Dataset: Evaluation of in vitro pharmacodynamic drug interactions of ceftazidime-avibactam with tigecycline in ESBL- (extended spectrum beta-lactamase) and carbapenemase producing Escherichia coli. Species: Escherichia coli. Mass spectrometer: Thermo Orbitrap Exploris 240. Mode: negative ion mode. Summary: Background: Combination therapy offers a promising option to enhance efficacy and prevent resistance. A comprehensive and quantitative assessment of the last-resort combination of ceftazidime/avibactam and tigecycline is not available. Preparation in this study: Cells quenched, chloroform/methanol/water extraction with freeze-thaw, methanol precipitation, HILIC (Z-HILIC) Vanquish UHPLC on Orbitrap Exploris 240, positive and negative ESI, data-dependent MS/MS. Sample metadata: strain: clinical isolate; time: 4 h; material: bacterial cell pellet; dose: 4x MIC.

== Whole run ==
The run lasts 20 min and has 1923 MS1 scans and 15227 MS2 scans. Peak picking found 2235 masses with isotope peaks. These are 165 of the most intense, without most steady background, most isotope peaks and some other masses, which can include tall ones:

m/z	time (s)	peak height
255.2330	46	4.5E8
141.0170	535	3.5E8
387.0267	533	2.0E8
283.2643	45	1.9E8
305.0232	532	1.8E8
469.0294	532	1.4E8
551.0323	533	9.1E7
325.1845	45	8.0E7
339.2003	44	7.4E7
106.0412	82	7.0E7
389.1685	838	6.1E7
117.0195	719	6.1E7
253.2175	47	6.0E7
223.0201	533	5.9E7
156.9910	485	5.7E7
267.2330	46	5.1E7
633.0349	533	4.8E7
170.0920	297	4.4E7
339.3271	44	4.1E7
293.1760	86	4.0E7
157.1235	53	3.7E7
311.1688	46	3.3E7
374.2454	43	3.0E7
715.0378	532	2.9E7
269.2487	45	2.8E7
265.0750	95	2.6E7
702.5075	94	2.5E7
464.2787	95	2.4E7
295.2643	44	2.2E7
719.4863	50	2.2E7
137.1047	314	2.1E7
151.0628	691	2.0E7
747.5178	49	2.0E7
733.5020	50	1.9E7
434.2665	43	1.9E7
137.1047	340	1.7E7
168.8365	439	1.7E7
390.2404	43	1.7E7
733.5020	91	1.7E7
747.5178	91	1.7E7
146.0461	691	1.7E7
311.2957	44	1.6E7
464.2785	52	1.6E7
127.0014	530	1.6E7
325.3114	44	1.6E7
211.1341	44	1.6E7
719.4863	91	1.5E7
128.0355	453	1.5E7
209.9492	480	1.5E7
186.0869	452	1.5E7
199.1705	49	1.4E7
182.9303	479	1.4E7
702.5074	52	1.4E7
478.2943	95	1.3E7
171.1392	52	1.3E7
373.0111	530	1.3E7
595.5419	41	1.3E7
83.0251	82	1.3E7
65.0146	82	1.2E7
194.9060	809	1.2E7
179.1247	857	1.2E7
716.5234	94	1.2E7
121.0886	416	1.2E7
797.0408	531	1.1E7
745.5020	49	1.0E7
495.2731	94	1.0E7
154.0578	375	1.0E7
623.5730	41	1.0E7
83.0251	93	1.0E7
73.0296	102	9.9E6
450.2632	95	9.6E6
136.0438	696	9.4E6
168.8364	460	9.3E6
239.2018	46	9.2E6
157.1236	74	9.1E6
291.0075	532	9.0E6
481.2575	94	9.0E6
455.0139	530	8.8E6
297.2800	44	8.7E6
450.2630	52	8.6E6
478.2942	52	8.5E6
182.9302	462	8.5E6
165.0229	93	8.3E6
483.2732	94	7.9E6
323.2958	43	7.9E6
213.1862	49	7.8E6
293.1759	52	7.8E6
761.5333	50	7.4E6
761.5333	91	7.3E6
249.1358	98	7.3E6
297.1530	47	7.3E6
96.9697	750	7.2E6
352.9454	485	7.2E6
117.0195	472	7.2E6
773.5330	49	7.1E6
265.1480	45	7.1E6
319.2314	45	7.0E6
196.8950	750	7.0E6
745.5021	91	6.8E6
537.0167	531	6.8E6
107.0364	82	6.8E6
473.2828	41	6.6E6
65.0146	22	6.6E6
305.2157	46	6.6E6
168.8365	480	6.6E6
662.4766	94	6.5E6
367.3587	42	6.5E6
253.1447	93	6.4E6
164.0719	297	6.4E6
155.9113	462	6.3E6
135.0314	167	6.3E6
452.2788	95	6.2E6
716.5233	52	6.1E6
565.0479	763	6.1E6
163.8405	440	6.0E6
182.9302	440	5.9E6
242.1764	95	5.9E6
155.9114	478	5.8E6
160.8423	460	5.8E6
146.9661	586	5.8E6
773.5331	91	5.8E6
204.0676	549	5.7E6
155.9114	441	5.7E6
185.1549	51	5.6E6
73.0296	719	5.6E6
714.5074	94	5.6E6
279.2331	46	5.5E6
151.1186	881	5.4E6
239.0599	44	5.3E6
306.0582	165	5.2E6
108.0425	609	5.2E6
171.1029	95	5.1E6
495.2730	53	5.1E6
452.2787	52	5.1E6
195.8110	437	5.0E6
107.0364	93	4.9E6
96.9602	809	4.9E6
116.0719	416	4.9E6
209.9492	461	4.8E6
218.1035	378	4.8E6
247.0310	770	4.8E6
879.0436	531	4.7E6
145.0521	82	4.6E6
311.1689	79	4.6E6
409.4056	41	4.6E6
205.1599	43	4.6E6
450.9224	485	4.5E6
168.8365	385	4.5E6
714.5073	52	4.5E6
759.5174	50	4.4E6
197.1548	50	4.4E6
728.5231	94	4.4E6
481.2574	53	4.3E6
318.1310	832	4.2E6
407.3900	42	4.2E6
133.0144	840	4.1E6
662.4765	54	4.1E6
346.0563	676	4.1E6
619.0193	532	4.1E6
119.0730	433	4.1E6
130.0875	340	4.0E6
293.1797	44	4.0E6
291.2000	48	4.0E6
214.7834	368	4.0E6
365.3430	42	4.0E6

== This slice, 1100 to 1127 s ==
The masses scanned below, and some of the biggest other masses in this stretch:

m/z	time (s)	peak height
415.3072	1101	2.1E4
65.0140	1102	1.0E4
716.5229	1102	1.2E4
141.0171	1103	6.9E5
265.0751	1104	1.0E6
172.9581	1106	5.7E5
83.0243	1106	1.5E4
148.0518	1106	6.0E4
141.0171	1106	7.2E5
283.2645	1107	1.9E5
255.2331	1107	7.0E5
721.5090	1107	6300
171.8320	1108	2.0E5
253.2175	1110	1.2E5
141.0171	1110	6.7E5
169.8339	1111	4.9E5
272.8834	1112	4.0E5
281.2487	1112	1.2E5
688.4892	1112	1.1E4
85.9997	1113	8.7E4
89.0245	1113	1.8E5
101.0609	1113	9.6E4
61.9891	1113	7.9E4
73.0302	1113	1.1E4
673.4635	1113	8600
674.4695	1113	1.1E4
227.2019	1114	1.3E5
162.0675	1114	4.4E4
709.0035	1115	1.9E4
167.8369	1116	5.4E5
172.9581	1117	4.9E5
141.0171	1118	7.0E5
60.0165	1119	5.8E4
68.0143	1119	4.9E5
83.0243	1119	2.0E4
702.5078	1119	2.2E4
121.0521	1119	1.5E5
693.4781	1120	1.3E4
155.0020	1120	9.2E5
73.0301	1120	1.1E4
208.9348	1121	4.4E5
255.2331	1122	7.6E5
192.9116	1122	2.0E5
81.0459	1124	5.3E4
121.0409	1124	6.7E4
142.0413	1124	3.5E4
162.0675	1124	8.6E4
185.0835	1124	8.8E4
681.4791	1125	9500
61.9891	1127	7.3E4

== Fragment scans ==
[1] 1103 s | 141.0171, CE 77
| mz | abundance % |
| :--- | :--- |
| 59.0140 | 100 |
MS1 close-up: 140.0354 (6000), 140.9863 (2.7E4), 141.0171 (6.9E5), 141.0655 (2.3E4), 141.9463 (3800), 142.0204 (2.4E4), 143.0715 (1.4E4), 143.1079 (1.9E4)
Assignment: Best ion formula, uncertain: C4H6NaO4-. This ion alone may not settle the call.
Annotated peaks: 59.0140 C2H3O2- loss of C2H3NaO2

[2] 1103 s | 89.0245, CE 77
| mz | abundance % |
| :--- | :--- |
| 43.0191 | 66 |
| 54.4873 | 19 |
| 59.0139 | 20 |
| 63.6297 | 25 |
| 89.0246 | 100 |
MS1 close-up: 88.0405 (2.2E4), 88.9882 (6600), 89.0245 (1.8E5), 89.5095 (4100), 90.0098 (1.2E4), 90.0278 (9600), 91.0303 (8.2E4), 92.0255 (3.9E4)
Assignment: Composition C3H5O3-; not identified further.
Annotated peaks: 43.0191 C2H3O- loss of CH2O2 | 59.0139 C2H3O2- loss of CH2O | 89.0246 C3H5O3- precursor

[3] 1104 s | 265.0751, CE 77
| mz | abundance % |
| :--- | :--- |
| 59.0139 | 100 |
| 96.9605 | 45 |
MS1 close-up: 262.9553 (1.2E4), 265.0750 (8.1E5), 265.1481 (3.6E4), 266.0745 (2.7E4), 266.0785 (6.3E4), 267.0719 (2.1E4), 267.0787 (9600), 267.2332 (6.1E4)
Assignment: Composition C10H17O6S-; not identified further. This scan alone may not settle the call.
Annotated peaks: 59.0139 C2H3O2- | 96.9605 HO4S-

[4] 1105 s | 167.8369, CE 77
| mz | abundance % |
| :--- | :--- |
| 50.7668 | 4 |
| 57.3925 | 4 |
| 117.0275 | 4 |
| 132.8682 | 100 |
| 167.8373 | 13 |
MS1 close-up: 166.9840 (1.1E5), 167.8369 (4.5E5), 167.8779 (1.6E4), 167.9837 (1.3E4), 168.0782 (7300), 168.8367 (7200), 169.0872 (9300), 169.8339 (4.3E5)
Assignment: Likely inorganic or metal-containing ion. This scan alone may not settle the call.

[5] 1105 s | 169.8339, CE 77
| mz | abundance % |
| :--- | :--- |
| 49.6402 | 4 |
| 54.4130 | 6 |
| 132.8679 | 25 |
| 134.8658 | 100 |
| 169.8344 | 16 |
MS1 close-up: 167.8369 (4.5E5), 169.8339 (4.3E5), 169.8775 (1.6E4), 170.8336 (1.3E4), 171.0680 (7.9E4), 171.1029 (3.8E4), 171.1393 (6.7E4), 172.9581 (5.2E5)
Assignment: Likely inorganic or metal-containing ion. This scan alone may not settle the call.

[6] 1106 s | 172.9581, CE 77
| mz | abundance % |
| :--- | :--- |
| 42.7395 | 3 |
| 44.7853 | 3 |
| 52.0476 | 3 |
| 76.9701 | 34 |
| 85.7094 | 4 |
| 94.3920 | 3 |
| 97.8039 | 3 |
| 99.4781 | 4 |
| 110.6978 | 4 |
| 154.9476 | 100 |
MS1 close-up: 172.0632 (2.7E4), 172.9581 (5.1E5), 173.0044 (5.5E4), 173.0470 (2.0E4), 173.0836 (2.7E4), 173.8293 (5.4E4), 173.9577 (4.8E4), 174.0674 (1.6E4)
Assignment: Best ion formula, uncertain: C2H5O5S2-. This scan alone may not settle the call.
Annotated peaks: 76.9701 CHO2S- loss of CH4O3S | 154.9476 C2H3O4S2- loss of H2O

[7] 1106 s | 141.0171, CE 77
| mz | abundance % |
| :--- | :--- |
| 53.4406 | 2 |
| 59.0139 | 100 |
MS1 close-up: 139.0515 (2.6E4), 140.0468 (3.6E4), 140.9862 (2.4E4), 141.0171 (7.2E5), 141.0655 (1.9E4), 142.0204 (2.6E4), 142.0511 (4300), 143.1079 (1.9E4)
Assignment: Best ion formula, uncertain: C4H6NaO4-. This ion alone may not settle the call.
Annotated peaks: 59.0139 C2H3O2- loss of C2H3NaO2

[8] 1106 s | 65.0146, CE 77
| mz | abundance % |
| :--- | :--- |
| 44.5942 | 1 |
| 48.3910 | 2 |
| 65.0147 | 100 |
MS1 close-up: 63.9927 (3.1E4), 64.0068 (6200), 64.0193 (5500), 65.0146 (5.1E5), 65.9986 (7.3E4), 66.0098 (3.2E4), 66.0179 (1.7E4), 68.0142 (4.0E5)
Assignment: Composition C3HN2-; not identified further. This scan alone may not settle the call.

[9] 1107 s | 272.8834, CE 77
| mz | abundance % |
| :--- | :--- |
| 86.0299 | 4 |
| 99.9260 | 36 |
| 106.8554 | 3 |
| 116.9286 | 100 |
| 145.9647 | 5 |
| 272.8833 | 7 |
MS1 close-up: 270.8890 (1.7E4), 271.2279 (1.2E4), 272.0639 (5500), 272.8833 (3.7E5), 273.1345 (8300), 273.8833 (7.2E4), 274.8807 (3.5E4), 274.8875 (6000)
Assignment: Likely inorganic or metal-containing ion.

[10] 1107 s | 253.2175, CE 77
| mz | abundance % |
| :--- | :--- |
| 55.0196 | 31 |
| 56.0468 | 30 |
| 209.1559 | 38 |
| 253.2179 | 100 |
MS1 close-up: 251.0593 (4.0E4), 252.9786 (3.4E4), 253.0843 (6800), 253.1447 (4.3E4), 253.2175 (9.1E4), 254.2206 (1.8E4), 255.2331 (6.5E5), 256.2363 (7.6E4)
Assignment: Likely formula C16H30O2 ([M-H]-, ion C16H29O2-).
Annotated peaks: 55.0196 C3H3O- | 209.1559 C13H21O2- loss of C3H8 | 253.2179 C16H29O2- precursor

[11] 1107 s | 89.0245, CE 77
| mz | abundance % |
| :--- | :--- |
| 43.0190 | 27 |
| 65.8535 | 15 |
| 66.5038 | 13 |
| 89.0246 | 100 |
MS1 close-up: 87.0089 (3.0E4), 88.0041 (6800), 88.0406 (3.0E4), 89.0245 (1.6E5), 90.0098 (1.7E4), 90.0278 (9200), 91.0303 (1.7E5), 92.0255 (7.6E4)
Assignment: Composition C3H5O3-; not identified further. This scan alone may not settle the call.

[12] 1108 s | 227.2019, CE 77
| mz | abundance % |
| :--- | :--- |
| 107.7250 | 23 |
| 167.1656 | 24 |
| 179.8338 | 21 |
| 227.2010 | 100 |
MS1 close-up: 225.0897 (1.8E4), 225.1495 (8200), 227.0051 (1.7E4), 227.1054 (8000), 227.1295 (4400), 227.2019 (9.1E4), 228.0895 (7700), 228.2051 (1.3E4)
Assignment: Best ion formula, uncertain: C14H27O2-. This scan alone may not settle the call.

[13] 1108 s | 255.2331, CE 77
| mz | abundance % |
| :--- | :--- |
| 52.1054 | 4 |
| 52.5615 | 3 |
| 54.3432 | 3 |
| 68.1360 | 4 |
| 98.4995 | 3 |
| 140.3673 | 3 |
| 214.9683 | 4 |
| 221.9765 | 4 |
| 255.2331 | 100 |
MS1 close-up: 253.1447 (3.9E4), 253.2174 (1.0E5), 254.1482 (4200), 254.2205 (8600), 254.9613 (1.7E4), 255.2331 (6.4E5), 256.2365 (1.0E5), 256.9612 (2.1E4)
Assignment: Best ion formula, uncertain: C16H31O2-. This scan alone may not settle the call.

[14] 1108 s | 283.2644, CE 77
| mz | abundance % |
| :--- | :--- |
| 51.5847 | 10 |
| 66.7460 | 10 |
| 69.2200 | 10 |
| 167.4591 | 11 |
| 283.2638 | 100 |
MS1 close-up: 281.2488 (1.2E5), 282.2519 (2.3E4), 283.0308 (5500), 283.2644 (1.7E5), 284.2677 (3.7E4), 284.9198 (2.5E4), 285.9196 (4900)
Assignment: Composition C18H35O2-; not identified further. This scan alone may not settle the call.

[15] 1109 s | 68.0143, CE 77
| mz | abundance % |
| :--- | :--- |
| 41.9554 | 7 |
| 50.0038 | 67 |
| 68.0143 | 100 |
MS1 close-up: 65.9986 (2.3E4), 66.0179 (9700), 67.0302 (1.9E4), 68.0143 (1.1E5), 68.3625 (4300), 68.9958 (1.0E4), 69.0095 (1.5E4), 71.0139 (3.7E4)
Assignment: Likely formula C3H3NO ([M-H]-, ion C3H2NO-). This scan alone may not settle the call.
Annotated peaks: 50.0038 C3N- loss of H2O | 68.0143 C3H2NO- precursor

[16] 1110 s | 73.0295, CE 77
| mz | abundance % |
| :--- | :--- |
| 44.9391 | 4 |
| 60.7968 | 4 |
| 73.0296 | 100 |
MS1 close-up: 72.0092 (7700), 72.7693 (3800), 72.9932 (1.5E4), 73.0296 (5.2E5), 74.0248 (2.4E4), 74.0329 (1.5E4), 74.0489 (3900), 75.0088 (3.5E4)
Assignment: Best ion formula, uncertain: C3H5O2-. This scan alone may not settle the call.

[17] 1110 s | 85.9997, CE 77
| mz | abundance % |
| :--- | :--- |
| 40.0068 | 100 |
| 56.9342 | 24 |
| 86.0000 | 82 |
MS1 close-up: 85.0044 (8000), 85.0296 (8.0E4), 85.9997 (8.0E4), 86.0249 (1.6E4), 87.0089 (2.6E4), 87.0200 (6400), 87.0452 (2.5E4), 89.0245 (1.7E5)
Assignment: Composition CN3O2-; not identified further. This scan alone may not settle the call.

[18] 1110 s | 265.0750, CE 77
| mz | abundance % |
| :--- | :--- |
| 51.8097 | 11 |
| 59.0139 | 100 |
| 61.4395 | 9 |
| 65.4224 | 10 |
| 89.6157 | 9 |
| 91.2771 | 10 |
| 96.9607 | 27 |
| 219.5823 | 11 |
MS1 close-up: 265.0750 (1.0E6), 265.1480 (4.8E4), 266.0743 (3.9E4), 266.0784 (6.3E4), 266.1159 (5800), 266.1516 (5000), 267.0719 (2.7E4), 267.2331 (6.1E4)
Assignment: Composition C10H17O6S-; not identified further. This scan alone may not settle the call.
Annotated peaks: 59.0139 C2H3O2- | 96.9607 HO4S-

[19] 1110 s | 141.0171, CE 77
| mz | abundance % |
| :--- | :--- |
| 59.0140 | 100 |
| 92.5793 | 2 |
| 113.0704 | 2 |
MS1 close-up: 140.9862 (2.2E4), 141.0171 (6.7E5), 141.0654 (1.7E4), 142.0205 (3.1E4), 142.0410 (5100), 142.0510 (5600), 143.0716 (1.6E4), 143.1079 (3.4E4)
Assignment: Best ion formula, uncertain: C4H6NaO4-. This ion alone may not settle the call.
Annotated peaks: 59.0140 C2H3O2- loss of C2H3NaO2

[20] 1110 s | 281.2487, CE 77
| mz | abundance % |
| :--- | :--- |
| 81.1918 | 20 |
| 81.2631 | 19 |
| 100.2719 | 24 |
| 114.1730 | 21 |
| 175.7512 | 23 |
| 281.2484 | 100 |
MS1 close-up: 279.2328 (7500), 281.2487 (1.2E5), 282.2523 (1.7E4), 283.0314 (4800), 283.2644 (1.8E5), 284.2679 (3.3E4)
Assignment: Composition C18H33O2-; not identified further. This scan alone may not settle the call. Much of the strong signal is not assigned to this ion.

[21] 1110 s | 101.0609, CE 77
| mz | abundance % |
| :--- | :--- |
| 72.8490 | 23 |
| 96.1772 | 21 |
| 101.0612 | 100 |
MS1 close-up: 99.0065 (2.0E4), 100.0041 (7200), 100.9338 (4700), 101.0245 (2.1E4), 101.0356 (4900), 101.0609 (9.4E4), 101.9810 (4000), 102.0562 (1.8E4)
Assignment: Composition C5H9O2-; not identified further. This scan alone may not settle the call.

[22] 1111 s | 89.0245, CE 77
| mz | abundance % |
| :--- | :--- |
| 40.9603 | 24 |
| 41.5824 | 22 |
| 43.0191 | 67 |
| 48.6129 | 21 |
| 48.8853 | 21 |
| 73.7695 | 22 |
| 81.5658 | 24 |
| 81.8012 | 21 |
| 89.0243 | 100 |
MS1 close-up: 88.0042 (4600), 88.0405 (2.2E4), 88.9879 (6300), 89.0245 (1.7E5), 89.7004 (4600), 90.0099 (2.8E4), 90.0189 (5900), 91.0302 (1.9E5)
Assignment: Composition C3H5O3-; not identified further. This scan alone may not settle the call.

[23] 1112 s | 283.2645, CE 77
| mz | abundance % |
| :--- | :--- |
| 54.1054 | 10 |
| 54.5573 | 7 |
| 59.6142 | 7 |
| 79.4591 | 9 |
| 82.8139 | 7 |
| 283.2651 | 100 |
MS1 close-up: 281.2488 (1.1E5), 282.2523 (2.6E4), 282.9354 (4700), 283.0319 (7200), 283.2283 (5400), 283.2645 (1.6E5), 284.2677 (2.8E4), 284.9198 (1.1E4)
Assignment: Composition C18H35O2-; not identified further. This scan alone may not settle the call.

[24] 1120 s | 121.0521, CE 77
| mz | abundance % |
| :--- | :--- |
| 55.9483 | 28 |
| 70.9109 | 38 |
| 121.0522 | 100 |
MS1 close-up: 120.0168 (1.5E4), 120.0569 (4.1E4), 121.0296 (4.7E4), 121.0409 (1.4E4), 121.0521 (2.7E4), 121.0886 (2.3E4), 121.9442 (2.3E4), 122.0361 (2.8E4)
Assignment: Best ion formula, uncertain: C5H5N4-. Possibly formed in the source. The spectrum may be mixed.

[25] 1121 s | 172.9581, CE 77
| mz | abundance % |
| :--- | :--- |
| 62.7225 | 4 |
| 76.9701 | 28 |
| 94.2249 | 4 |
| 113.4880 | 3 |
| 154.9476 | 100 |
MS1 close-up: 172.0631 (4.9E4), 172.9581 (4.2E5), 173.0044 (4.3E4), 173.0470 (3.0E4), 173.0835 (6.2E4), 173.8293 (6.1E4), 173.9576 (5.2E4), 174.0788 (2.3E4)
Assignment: Best ion formula, uncertain: C2H5O5S2-. This scan alone may not settle the call.
Annotated peaks: 76.9701 CHO2S- loss of CH4O3S | 154.9476 C2H3O4S2- loss of H2O

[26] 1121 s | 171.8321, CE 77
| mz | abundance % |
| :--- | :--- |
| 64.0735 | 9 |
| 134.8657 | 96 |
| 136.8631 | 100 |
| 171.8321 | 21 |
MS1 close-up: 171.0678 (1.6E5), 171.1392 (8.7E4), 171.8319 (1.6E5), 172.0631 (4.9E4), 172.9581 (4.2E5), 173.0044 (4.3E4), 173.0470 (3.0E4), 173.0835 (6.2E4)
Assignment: Likely inorganic or metal-containing ion. This scan alone may not settle the call.

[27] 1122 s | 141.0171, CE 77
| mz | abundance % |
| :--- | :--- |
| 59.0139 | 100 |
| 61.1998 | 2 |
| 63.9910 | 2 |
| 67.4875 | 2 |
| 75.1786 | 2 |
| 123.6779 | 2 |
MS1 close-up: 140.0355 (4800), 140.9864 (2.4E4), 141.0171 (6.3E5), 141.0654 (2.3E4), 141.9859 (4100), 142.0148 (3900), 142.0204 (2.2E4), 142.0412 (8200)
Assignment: Best ion formula, uncertain: C4H6NaO4-. This ion alone may not settle the call.
Annotated peaks: 59.0139 C2H3O2- loss of C2H3NaO2

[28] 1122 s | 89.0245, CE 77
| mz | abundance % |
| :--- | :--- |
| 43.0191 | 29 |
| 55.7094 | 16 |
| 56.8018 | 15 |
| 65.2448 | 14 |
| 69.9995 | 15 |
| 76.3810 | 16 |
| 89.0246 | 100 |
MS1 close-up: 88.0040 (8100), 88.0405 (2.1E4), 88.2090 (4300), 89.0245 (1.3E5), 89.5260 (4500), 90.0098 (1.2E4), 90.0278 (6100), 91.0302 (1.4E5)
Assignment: Composition C3H5O3-; not identified further. This scan alone may not settle the call.

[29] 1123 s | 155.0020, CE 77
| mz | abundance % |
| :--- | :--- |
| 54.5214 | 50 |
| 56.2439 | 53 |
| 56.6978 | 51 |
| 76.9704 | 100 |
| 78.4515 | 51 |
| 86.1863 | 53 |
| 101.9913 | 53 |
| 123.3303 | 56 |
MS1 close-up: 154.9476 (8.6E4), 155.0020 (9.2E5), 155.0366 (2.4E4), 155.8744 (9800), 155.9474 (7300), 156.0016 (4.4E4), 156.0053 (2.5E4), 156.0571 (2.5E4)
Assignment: Best ion formula, uncertain: C3H7O5S-. This scan alone may not settle the call.

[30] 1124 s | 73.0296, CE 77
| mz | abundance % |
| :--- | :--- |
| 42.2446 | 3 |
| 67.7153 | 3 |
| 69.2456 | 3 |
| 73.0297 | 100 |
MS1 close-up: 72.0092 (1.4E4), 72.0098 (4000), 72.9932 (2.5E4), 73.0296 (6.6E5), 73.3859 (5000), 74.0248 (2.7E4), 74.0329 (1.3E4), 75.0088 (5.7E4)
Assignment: Composition C3H5O2-; not identified further. This scan alone may not settle the call.

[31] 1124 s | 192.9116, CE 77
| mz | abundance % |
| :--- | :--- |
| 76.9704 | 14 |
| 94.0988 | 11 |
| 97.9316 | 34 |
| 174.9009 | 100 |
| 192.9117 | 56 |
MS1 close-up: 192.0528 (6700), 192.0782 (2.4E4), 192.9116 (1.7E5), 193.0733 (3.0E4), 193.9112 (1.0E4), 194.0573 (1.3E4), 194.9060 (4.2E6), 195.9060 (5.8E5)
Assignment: Likely inorganic or metal-containing ion. This scan alone may not settle the call.

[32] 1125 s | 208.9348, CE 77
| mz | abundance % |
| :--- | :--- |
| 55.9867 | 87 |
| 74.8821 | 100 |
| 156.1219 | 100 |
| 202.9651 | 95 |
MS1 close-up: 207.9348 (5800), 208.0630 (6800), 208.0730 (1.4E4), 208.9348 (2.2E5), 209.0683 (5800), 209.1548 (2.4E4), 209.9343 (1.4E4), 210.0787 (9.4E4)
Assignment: Likely inorganic or metal-containing ion.

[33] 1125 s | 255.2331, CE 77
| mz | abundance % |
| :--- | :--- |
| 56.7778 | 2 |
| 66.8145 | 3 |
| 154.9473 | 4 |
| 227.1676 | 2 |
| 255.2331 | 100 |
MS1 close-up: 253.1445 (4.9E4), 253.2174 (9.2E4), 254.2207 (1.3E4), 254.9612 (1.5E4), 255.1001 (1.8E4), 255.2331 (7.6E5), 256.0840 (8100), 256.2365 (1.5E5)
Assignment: Composition C16H31O2-; not identified further. This scan alone may not settle the call.

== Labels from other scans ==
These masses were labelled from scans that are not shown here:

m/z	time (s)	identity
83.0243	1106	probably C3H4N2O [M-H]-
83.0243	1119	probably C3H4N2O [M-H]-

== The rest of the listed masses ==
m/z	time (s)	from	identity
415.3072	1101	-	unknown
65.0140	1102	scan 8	probably C3HN2-
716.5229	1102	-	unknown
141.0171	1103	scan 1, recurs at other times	tentatively C4H6NaO4- (perhaps background, or a peak's tail)
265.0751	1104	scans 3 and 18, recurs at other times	probably C10H17O6S- (perhaps background, or a peak's tail)
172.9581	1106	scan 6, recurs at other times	tentatively C2H5O5S2- (perhaps background, or a peak's tail)
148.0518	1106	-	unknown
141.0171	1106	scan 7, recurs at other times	tentatively C4H6NaO4- (perhaps background, or a peak's tail)
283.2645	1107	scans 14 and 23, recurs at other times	probably C18H35O2- (perhaps background, or a peak's tail)
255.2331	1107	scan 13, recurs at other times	tentatively C16H31O2- (perhaps background, or a peak's tail)
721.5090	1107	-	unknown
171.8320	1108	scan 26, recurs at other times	probably an inorganic or metal-containing ion (perhaps background, or a peak's tail)
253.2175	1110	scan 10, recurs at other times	probably C16H30O2 [M-H]- (perhaps background, or a peak's tail)
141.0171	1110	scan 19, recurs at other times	tentatively C4H6NaO4- (perhaps background, or a peak's tail)
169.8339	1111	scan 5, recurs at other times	probably an inorganic or metal-containing ion (perhaps background, or a peak's tail)
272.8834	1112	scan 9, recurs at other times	probably an inorganic or metal-containing ion (perhaps background, or a peak's tail)
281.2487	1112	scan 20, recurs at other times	probably C18H33O2- (the spectrum may be mixed) (perhaps background, or a peak's tail)
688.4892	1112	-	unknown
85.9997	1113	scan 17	probably CN3O2-
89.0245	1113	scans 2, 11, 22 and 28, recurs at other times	C3H5O3- (perhaps background, or a peak's tail)
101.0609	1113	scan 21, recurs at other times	probably C5H9O2- (perhaps background, or a peak's tail)
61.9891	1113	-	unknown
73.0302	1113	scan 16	tentatively C3H5O2-
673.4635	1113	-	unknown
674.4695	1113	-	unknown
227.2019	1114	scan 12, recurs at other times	tentatively C14H27O2- (perhaps background, or a peak's tail)
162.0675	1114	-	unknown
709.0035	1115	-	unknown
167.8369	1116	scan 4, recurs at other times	probably an inorganic or metal-containing ion (perhaps background, or a peak's tail)
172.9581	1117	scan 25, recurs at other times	tentatively C2H5O5S2- (perhaps background, or a peak's tail)
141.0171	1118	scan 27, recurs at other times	tentatively C4H6NaO4- (perhaps background, or a peak's tail)
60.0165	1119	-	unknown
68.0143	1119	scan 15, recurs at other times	probably C3H3NO [M-H]- (perhaps background, or a peak's tail)
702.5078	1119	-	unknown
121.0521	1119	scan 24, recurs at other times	tentatively C5H5N4- (the spectrum may be mixed) (perhaps background, or a peak's tail)
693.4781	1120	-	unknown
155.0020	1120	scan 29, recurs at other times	tentatively C3H7O5S- (perhaps background, or a peak's tail)
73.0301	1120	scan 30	probably C3H5O2-
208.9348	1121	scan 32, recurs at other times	probably an inorganic or metal-containing ion (perhaps background, or a peak's tail)
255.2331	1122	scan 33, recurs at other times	probably C16H31O2- (perhaps background, or a peak's tail)
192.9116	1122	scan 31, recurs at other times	probably an inorganic or metal-containing ion (perhaps background, or a peak's tail)
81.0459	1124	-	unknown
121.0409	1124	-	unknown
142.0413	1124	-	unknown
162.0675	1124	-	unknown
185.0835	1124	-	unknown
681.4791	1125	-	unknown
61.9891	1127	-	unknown